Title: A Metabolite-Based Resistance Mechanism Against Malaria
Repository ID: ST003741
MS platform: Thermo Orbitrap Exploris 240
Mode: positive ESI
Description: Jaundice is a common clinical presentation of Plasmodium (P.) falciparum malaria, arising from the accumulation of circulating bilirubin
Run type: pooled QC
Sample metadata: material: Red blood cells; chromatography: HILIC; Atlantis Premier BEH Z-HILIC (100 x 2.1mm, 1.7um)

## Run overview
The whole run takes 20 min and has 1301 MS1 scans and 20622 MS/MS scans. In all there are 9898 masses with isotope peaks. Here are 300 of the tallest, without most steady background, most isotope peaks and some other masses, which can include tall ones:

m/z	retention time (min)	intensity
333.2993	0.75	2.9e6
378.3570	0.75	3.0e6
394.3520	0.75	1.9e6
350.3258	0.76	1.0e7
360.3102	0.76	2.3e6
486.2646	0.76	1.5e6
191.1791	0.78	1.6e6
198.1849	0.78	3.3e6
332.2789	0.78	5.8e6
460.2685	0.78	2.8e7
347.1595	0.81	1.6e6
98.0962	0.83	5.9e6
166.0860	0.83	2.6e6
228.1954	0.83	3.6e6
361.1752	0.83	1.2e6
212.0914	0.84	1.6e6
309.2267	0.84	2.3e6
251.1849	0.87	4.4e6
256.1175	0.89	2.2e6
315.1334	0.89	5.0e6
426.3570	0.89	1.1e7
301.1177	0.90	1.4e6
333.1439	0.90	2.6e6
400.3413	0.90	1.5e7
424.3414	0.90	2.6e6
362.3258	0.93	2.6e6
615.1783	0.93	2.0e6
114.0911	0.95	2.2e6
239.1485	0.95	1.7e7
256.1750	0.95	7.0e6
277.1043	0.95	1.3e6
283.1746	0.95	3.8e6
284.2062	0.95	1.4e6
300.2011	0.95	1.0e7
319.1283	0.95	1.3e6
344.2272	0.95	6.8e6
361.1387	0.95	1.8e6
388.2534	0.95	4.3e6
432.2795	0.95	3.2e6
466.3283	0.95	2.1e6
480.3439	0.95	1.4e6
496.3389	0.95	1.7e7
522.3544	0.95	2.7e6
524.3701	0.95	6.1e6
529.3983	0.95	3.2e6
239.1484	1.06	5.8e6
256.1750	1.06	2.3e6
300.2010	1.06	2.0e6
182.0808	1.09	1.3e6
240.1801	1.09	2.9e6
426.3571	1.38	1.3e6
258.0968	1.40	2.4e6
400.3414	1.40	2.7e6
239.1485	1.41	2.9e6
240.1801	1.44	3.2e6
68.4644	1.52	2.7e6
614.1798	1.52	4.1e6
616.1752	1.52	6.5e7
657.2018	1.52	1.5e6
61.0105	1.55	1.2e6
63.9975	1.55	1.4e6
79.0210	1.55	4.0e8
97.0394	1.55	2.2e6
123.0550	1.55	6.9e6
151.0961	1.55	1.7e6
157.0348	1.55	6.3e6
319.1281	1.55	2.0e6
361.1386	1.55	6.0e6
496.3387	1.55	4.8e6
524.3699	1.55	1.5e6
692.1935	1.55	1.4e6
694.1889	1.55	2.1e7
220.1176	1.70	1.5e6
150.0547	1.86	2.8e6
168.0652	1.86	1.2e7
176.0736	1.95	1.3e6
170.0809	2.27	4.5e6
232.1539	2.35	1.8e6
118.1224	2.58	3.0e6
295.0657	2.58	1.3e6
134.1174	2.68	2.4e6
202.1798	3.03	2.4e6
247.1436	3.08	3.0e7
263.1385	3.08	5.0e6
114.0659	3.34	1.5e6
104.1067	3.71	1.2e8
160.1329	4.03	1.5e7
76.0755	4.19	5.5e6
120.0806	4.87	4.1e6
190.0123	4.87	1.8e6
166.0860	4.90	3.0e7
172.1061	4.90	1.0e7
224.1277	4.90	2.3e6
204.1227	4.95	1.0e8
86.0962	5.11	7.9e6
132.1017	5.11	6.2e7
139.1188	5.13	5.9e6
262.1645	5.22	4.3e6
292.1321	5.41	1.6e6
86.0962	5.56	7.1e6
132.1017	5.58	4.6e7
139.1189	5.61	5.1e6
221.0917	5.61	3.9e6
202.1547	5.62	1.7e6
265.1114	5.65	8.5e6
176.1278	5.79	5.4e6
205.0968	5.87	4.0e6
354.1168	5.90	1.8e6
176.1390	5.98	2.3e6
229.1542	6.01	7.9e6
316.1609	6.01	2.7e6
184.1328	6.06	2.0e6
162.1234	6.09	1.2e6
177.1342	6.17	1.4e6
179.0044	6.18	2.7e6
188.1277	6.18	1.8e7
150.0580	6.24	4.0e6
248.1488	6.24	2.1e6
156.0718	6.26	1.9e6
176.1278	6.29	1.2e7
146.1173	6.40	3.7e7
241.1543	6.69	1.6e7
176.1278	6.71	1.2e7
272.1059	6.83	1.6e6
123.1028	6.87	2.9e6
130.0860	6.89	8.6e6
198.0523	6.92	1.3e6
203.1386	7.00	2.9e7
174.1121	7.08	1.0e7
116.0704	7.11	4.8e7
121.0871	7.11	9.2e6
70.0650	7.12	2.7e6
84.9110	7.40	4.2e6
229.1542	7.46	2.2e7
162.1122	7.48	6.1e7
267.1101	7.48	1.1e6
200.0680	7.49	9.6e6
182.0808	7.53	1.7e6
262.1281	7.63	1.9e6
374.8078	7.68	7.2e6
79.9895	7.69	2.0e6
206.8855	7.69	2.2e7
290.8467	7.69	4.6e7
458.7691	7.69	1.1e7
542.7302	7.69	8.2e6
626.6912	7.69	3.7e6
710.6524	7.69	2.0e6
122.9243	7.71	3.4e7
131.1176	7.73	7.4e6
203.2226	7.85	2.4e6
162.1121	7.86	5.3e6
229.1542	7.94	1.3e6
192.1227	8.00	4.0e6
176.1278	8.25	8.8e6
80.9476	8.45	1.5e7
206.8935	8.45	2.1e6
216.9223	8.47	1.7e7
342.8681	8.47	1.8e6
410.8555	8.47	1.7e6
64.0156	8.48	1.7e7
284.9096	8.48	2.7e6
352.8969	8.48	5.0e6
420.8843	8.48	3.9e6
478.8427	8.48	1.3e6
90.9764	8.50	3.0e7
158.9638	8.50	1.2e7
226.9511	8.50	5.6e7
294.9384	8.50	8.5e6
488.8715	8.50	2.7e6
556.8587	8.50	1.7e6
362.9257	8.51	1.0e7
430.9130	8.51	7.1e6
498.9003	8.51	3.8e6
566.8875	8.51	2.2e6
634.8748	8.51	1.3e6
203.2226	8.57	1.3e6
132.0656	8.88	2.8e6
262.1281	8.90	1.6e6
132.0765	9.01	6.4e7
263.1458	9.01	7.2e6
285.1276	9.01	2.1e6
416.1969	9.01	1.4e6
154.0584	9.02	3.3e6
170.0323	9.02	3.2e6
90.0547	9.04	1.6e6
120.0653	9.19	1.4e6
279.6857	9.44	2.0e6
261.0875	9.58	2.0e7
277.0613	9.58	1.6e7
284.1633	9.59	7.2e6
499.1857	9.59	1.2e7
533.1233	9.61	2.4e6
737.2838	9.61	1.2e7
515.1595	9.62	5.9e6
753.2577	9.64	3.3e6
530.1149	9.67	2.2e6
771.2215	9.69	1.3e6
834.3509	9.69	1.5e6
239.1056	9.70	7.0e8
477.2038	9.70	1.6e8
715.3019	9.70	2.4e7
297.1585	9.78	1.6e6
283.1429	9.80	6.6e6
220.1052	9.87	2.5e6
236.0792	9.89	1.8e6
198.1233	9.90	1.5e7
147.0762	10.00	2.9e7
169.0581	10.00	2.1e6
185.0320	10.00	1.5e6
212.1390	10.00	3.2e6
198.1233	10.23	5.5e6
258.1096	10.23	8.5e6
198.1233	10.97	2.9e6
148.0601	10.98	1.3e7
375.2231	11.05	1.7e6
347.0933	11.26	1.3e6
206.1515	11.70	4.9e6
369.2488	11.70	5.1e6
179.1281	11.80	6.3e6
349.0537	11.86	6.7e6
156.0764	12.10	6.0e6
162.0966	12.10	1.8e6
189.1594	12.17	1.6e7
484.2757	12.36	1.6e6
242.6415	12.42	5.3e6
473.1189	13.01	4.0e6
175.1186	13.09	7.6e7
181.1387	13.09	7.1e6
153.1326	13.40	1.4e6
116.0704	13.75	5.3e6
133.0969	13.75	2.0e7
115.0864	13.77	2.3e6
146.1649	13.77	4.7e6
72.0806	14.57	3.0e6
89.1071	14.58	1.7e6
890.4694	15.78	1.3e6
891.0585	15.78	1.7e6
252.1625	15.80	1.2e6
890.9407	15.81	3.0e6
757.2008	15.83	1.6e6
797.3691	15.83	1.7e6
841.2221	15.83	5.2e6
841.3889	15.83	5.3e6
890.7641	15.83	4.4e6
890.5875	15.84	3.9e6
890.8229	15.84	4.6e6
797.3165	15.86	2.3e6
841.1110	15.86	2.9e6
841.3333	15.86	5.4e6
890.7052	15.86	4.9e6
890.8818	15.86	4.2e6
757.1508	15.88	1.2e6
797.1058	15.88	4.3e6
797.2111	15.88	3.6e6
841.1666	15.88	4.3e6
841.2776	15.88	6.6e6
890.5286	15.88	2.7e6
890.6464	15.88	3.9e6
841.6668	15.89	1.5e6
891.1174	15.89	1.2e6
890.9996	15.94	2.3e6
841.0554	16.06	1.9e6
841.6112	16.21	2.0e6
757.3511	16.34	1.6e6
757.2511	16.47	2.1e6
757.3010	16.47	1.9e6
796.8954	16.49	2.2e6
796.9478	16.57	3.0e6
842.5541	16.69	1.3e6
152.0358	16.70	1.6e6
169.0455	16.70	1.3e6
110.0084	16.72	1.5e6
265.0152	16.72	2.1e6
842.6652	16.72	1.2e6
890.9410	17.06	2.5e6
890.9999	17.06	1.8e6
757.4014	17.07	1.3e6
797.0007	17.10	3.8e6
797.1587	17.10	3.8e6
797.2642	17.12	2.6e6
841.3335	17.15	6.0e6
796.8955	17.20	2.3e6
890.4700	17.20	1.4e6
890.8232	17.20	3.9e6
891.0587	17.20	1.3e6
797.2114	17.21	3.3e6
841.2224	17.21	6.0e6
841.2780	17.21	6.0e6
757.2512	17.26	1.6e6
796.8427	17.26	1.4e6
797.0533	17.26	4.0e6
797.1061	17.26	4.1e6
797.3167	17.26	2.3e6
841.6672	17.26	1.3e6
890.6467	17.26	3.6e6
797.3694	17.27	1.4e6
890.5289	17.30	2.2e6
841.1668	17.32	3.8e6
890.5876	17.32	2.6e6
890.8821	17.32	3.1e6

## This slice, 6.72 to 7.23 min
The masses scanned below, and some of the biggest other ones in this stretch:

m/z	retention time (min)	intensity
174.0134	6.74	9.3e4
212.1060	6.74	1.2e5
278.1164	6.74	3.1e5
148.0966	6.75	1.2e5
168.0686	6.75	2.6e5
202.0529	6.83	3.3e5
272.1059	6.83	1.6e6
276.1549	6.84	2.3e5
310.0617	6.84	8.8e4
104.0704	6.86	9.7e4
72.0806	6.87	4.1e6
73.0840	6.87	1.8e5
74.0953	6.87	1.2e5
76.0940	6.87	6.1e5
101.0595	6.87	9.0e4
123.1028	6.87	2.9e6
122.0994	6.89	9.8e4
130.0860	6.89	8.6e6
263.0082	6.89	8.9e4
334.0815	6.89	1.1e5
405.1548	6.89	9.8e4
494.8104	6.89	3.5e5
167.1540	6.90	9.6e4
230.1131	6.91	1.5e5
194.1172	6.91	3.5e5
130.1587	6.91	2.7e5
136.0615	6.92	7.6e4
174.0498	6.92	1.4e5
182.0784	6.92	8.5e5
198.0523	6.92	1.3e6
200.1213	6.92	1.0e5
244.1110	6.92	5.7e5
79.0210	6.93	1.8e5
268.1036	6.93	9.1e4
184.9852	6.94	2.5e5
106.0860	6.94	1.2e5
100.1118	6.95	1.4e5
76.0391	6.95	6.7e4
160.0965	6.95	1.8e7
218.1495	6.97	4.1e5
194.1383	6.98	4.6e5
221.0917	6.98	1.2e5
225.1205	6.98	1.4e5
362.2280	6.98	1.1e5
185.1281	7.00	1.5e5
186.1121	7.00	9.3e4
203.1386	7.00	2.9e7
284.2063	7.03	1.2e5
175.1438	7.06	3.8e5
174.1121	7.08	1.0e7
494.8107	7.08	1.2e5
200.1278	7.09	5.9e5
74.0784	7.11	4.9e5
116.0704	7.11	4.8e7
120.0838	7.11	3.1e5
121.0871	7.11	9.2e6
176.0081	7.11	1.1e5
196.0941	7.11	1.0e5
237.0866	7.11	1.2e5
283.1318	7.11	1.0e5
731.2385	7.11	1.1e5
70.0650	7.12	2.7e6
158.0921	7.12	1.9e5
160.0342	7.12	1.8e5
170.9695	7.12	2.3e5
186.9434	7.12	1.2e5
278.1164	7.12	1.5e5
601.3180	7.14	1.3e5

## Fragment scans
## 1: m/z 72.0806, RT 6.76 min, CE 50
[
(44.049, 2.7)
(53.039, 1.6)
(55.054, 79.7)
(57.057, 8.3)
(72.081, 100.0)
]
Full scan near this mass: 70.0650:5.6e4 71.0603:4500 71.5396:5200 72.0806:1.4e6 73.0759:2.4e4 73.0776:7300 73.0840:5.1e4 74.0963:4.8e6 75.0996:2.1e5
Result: The ion is C4H10N+.
Fragment ions:
  55.054 C4H7+
  72.081 C4H10N+ precursor

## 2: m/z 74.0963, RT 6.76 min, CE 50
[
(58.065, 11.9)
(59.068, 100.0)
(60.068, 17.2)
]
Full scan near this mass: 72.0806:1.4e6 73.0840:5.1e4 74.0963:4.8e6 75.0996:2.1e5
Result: Tentative composition C4H12N+. Much of the strong signal is not assigned to this ion.

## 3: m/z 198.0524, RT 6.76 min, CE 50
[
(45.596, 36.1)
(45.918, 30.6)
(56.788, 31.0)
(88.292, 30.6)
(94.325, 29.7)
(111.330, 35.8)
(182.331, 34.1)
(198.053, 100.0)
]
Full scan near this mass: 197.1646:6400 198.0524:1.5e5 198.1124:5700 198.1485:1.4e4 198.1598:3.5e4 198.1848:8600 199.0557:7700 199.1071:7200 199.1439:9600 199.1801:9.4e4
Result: The ion is C7H13KNO3+. This ion alone may not settle the call. Much of the strong signal is not assigned to this ion.

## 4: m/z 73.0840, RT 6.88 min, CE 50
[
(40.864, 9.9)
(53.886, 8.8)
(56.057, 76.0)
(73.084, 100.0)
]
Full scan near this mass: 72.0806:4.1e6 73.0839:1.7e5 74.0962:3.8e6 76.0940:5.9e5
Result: The ion is C4H10N+. What was isolated is the M+1 isotope of that ion.

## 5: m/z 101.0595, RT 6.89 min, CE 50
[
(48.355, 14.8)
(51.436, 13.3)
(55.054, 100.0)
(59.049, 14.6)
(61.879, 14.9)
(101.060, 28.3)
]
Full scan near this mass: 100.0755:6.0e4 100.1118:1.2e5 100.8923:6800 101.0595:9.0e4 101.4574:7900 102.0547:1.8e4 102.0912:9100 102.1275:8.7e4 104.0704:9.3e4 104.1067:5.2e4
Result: Likely formula C5H8O2 ([M+H]+, ion C5H9O2+).
Chance of each structure for C5H8O2 [M+H]+:
  Acetylacetone, CC(=O)CC(C)=O, p=28%
  CCC(=O)C(C)=O, p=6%
  Tiglic acid, CC=C(C)C(=O)O, p=4%
  3,3-Dimethylacrylic acid, CC(C)=CC(=O)O, p=4%
  4,4-dimethyloxetan-2-one, CC1(C)CC(=O)O1, p=3%
  none of these, p=55%
Fragment ions:
  55.054 C4H7+
  59.049 C3H7O+
  101.060 C5H9O2+ precursor

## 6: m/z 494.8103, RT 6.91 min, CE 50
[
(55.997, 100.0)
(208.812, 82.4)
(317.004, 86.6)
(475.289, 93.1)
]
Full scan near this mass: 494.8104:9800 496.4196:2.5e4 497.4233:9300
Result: Reads as inorganic or metal-containing ion. This scan alone may not settle the call.

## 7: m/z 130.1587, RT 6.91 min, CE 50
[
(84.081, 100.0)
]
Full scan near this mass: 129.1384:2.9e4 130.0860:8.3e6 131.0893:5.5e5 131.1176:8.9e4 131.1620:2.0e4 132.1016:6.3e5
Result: Tentative composition C8H20N+. Much of the strong signal is not assigned to this ion. The spectrum may be mixed.

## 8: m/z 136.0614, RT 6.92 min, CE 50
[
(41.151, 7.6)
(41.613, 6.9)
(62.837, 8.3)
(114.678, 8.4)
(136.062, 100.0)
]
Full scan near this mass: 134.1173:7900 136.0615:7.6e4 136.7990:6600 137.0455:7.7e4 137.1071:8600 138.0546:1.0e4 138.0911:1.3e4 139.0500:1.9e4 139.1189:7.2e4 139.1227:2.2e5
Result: The ion is C5H6N5+. This scan alone may not settle the call.

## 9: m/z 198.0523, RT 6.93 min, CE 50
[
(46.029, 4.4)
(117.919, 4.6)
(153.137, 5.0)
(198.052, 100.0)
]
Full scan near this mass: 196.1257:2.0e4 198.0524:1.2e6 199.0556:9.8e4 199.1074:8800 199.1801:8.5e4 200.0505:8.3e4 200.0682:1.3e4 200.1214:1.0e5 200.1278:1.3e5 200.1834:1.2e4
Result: The ion is C7H13KNO3+. This ion alone may not settle the call.

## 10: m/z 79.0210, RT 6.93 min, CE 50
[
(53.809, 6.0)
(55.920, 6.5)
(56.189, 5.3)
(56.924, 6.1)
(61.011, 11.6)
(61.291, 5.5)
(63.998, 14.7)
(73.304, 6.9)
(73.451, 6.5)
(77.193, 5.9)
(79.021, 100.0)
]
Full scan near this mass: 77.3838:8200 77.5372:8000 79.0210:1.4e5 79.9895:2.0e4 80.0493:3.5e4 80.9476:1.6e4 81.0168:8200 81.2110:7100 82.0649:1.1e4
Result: [M+H]+ of C2H6OS; probably Dimethyl sulfoxide, C[S+](C)[O-] or a near isomer.

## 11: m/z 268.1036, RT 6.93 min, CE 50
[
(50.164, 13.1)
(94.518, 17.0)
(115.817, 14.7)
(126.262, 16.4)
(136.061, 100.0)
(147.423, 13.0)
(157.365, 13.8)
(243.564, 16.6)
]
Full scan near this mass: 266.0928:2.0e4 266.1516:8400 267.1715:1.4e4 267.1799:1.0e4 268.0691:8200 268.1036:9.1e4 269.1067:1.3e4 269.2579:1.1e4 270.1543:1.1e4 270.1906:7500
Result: The ion is C10H14N5O4+. This scan alone may not settle the call. Much of the strong signal is not assigned to this ion.

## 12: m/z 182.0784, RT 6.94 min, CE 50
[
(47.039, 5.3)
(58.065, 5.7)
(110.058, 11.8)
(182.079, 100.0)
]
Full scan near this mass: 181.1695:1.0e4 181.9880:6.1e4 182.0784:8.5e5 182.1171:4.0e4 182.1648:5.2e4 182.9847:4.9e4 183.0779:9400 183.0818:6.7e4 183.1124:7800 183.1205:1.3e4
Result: Appears at about the same time as scan 3, and the two masses fit one molecule, C7H13NO3, as [M+K]+ there and [M+Na]+ here. So this ion is probably C7H13NNaO3+.
Fragment ions:
  58.065 C3H8N+
  110.058 C4H9NNaO+
  182.079 C7H13NNaO3+ precursor

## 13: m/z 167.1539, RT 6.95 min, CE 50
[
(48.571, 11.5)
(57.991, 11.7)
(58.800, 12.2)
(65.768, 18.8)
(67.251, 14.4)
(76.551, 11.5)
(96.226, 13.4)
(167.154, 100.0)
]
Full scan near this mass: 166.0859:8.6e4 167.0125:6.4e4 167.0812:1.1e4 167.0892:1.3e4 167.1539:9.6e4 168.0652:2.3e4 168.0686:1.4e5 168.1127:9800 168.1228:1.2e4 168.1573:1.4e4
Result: The ion is C10H19N2+. This ion alone may not settle the call. The spectrum may be mixed.

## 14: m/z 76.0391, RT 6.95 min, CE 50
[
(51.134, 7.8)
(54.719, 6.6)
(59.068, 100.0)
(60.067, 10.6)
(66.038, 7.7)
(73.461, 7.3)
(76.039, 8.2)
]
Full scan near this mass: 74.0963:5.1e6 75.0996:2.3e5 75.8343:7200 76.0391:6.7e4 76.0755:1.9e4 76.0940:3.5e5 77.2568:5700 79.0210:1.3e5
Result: Tentative composition C2H6NO2+. Much of the strong signal is not assigned to this ion. The spectrum may be mixed.

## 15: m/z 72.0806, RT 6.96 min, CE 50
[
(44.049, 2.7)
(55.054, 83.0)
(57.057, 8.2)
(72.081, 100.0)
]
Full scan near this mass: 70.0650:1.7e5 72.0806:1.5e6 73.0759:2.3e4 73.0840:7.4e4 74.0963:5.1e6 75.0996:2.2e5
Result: The ion is C4H10N+.
Fragment ions:
  55.054 C4H7+
  72.081 C4H10N+ precursor

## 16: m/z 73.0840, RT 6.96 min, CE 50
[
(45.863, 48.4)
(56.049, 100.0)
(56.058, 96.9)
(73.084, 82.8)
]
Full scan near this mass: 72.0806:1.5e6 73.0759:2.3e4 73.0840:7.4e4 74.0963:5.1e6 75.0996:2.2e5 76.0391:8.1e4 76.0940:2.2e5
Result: The ion is C4H10N+. What was isolated is the M+1 isotope of that ion.

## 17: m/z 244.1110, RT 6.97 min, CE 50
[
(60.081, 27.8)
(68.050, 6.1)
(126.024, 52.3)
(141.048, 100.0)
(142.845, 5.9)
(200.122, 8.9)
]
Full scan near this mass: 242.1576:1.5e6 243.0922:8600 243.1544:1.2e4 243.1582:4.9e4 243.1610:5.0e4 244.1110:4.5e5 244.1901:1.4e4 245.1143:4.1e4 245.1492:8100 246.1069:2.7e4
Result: Likely S-methyl-ergothioneine, CSc1ncc(CC(C(=O)[O-])[N+](C)(C)C)[nH]1 (C10H17N3O2S, [M+H]+). Likely class: Carboxylic acids and derivatives.
Chance of each structure for C10H17N3O2S [M+H]+:
  S-methyl-ergothioneine, CSc1ncc(CC(C(=O)[O-])[N+](C)(C)C)[nH]1, p=81%
  none of these, p=19%
Fragment ions:
  60.081 C3H10N+ protonated trimethylamine
  68.050 C4H6N+
  126.024 C5H6N2S+•
  141.048 C6H9N2S+
  200.122 C9H18N3S+

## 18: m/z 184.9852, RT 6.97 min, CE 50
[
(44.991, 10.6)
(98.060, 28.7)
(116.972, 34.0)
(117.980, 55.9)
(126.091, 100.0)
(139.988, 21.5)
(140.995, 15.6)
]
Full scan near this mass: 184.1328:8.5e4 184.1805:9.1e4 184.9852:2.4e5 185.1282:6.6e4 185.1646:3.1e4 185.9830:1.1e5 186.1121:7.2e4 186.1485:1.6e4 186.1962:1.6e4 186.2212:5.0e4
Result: Reads as inorganic or metal-containing ion. This scan alone may not settle the call.

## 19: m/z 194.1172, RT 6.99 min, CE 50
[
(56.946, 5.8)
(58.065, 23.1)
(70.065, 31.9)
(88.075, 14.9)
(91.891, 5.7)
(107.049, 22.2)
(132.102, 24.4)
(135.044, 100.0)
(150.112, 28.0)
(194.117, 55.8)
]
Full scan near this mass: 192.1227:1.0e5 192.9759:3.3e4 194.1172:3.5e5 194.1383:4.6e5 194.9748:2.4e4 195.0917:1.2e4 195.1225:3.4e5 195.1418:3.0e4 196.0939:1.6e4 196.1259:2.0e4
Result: Precursor loses C3H9N to 135.044. By mass alone: 132.102 C6H14NO2+, 107.049 C7H7O+, 88.075 C4H10NO+, 70.065 C4H8N+, 58.065 C3H8N+. The spectrum may be mixed.

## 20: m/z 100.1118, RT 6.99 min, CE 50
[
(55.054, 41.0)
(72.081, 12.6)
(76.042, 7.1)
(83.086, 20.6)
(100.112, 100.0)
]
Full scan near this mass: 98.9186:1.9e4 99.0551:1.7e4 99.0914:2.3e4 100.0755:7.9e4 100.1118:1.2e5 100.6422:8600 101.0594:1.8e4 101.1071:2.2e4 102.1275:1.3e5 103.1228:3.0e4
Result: Likely formula C6H13N ([M+H]+, ion C6H14N+). Likely class: Organonitrogen compounds.
Chance of each structure for C6H13N [M+H]+:
  Cyclohexylamine, NC1CCCCC1, p=12%
  2,2,3,3-tetramethylaziridine, CC1(C)NC1(C)C, p=4%
  none of these, p=84%
Fragment ions:
  55.054 C4H7+
  72.081 C4H10N+
  83.086 C6H11+
  100.112 C6H14N+ precursor

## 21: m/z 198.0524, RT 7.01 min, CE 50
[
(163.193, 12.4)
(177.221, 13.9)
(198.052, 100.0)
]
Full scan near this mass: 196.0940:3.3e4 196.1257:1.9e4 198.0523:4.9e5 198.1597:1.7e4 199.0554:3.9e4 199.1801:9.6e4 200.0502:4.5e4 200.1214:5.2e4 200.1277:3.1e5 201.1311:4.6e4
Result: Elutes with scan 12, and together they fit one molecule, C7H13NO3, as [M+Na]+ there and [M+K]+ here. So this ion is probably C7H13KNO3+.

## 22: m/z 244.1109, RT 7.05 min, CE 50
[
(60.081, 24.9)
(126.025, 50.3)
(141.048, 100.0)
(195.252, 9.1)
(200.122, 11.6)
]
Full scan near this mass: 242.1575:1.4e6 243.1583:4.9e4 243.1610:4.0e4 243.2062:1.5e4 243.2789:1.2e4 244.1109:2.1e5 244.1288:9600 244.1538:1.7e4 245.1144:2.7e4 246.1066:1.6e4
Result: Likely S-methyl-ergothioneine, CSc1ncc(CC(C(=O)[O-])[N+](C)(C)C)[nH]1 (C10H17N3O2S, [M+H]+). Likely class: Carboxylic acids and derivatives.
Chance of each structure for C10H17N3O2S [M+H]+:
  S-methyl-ergothioneine, CSc1ncc(CC(C(=O)[O-])[N+](C)(C)C)[nH]1, p=81%
  none of these, p=19%
Fragment ions:
  60.081 C3H10N+ protonated trimethylamine
  126.025 C5H6N2S+•
  141.048 C6H9N2S+
  200.122 C9H18N3S+

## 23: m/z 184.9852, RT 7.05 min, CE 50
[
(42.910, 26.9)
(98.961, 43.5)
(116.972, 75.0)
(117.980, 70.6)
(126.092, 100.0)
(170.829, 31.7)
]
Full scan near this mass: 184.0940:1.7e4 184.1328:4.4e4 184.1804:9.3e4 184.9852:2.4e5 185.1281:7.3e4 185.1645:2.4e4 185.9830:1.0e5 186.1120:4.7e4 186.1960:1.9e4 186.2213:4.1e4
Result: Reads as inorganic or metal-containing ion. This scan alone may not settle the call.

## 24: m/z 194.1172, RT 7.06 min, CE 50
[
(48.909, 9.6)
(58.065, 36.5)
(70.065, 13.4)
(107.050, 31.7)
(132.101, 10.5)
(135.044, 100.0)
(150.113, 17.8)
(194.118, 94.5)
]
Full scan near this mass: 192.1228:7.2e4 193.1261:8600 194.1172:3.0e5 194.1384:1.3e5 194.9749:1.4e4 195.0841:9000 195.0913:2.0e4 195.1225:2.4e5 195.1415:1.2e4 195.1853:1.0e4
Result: Precursor loses C3H9N to 135.044. By mass alone: 70.065 C4H8N+, 58.065 C3H8N+.

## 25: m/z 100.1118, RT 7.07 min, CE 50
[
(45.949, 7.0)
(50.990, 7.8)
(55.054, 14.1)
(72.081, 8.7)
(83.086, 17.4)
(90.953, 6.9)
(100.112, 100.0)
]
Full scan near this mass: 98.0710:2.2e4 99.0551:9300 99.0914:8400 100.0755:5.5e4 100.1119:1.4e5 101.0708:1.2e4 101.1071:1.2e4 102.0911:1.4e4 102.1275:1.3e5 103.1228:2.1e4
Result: Likely formula C6H13N ([M+H]+, ion C6H14N+).
Chance of each structure for C6H13N [M+H]+:
  Cyclohexylamine, NC1CCCCC1, p=12%
  2,2,3,3-tetramethylaziridine, CC1(C)NC1(C)C, p=4%
  none of these, p=84%
Fragment ions:
  55.054 C4H7+
  72.081 C4H10N+
  83.086 C6H11+
  100.112 C6H14N+ precursor

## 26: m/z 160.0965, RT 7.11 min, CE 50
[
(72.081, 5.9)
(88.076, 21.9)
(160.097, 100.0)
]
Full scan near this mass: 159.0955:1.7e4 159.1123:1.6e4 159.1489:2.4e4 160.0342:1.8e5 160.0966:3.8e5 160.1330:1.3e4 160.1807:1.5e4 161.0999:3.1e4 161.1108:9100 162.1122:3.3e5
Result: Elutes with scan 12, and the two masses fit one molecule, C7H13NO3, as [M+Na]+ there and [M+H]+ here. The ion is then C7H14NO3+.
Fragment ions:
  72.081 C4H10N+
  88.076 C4H10NO+
  160.097 C7H14NO3+ precursor

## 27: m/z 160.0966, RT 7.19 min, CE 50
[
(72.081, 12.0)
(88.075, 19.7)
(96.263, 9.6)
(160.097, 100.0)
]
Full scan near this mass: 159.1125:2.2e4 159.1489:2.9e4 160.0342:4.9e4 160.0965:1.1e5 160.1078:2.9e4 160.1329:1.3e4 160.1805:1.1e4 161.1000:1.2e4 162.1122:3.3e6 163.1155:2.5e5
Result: This mass peaks at the same time as that of scan 12, and the two masses fit one molecule, C7H13NO3, as [M+Na]+ there and [M+H]+ here. So this ion is probably C7H14NO3+.
Fragment ions:
  72.081 C4H10N+
  88.075 C4H10NO+
  160.097 C7H14NO3+ precursor

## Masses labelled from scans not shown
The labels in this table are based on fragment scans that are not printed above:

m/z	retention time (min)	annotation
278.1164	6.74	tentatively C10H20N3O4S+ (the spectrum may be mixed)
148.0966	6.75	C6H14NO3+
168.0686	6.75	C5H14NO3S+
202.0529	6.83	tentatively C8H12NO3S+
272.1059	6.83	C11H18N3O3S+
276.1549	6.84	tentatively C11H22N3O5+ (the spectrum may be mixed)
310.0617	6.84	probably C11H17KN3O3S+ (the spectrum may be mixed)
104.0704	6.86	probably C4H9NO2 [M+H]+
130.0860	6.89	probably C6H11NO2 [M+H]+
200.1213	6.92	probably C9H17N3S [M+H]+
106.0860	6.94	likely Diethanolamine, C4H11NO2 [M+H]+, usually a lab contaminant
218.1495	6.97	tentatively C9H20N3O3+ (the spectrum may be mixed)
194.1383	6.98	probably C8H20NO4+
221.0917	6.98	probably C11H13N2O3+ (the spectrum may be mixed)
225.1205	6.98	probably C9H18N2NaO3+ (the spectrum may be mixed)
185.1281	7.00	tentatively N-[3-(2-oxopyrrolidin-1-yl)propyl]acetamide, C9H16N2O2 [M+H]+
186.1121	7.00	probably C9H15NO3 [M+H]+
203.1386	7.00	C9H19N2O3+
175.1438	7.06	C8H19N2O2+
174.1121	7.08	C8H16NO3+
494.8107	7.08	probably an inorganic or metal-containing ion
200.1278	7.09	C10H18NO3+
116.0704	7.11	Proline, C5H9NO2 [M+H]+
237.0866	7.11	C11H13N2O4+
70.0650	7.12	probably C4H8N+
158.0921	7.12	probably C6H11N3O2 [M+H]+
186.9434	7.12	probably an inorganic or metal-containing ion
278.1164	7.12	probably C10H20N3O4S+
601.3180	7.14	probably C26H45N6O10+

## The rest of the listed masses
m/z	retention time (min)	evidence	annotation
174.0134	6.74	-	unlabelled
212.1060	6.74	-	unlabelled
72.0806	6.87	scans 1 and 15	C4H10N+
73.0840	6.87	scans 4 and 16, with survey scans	probably an isotope peak of 72.0806
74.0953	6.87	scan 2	tentatively C4H12N+ (the spectrum may be mixed)
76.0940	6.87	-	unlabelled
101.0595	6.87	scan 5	probably C5H8O2 [M+H]+
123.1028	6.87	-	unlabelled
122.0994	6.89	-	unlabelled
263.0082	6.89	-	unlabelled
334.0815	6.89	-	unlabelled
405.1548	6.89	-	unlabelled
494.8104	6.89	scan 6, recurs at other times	probably an inorganic or metal-containing ion (perhaps background, or a peak's tail)
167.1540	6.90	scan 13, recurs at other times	probably C10H19N2+ (the spectrum may be mixed) (perhaps background, or a peak's tail)
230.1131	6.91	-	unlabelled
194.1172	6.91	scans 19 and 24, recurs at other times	unlabelled (perhaps background, or a peak's tail)
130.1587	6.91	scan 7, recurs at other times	tentatively C8H20N+ (the spectrum may be mixed) (perhaps background, or a peak's tail)
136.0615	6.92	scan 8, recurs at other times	probably C5H6N5+ (perhaps background, or a peak's tail)
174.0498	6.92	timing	probably [M+2Na-H]+ of the molecule that gives 130.0860 (C6H11NO2)
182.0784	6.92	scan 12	probably C7H13NO3 [M+Na]+
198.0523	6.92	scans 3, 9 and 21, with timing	probably [M+K]+ of the molecule that gives 182.0784 (C7H13NO3)
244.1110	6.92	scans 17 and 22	likely S-methyl-ergothioneine, C10H17N3O2S [M+H]+
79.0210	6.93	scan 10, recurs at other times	likely Dimethyl sulfoxide or an isomer, C2H6OS [M+H]+, usually a lab contaminant (perhaps background, or a peak's tail)
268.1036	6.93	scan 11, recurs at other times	probably C10H14N5O4+ (the spectrum may be mixed) (perhaps background, or a peak's tail)
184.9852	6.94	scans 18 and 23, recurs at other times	probably an inorganic or metal-containing ion (perhaps background, or a peak's tail)
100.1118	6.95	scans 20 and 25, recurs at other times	probably C6H13N [M+H]+ (perhaps background, or a peak's tail)
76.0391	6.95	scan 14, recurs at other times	tentatively C2H6NO2+ (the spectrum may be mixed) (perhaps background, or a peak's tail)
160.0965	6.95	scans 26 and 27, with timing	probably [M+H]+ of the molecule that gives 182.0784 (C7H13NO3)
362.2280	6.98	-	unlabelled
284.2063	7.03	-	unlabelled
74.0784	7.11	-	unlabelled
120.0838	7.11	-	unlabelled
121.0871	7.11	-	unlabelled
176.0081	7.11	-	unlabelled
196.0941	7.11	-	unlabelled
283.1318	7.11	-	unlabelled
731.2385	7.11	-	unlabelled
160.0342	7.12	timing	probably [M+2Na-H]+ of the molecule that gives 116.0704 (Proline)
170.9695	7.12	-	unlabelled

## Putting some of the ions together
- At 6.89 min, 2 masses probably come from one molecule, C6H11NO2: 130.0860 [M+H]+ and 174.0498 [M+2Na-H]+.
- At 6.92 min, 3 masses probably come from one molecule, C7H13NO3: 182.0784 [M+Na]+, 160.0965 [M+H]+ and 198.0523 [M+K]+.
- At 7.11 min, 2 masses probably come from one molecule, Proline (C5H9NO2): 116.0704 [M+H]+ and 160.0342 [M+2Na-H]+.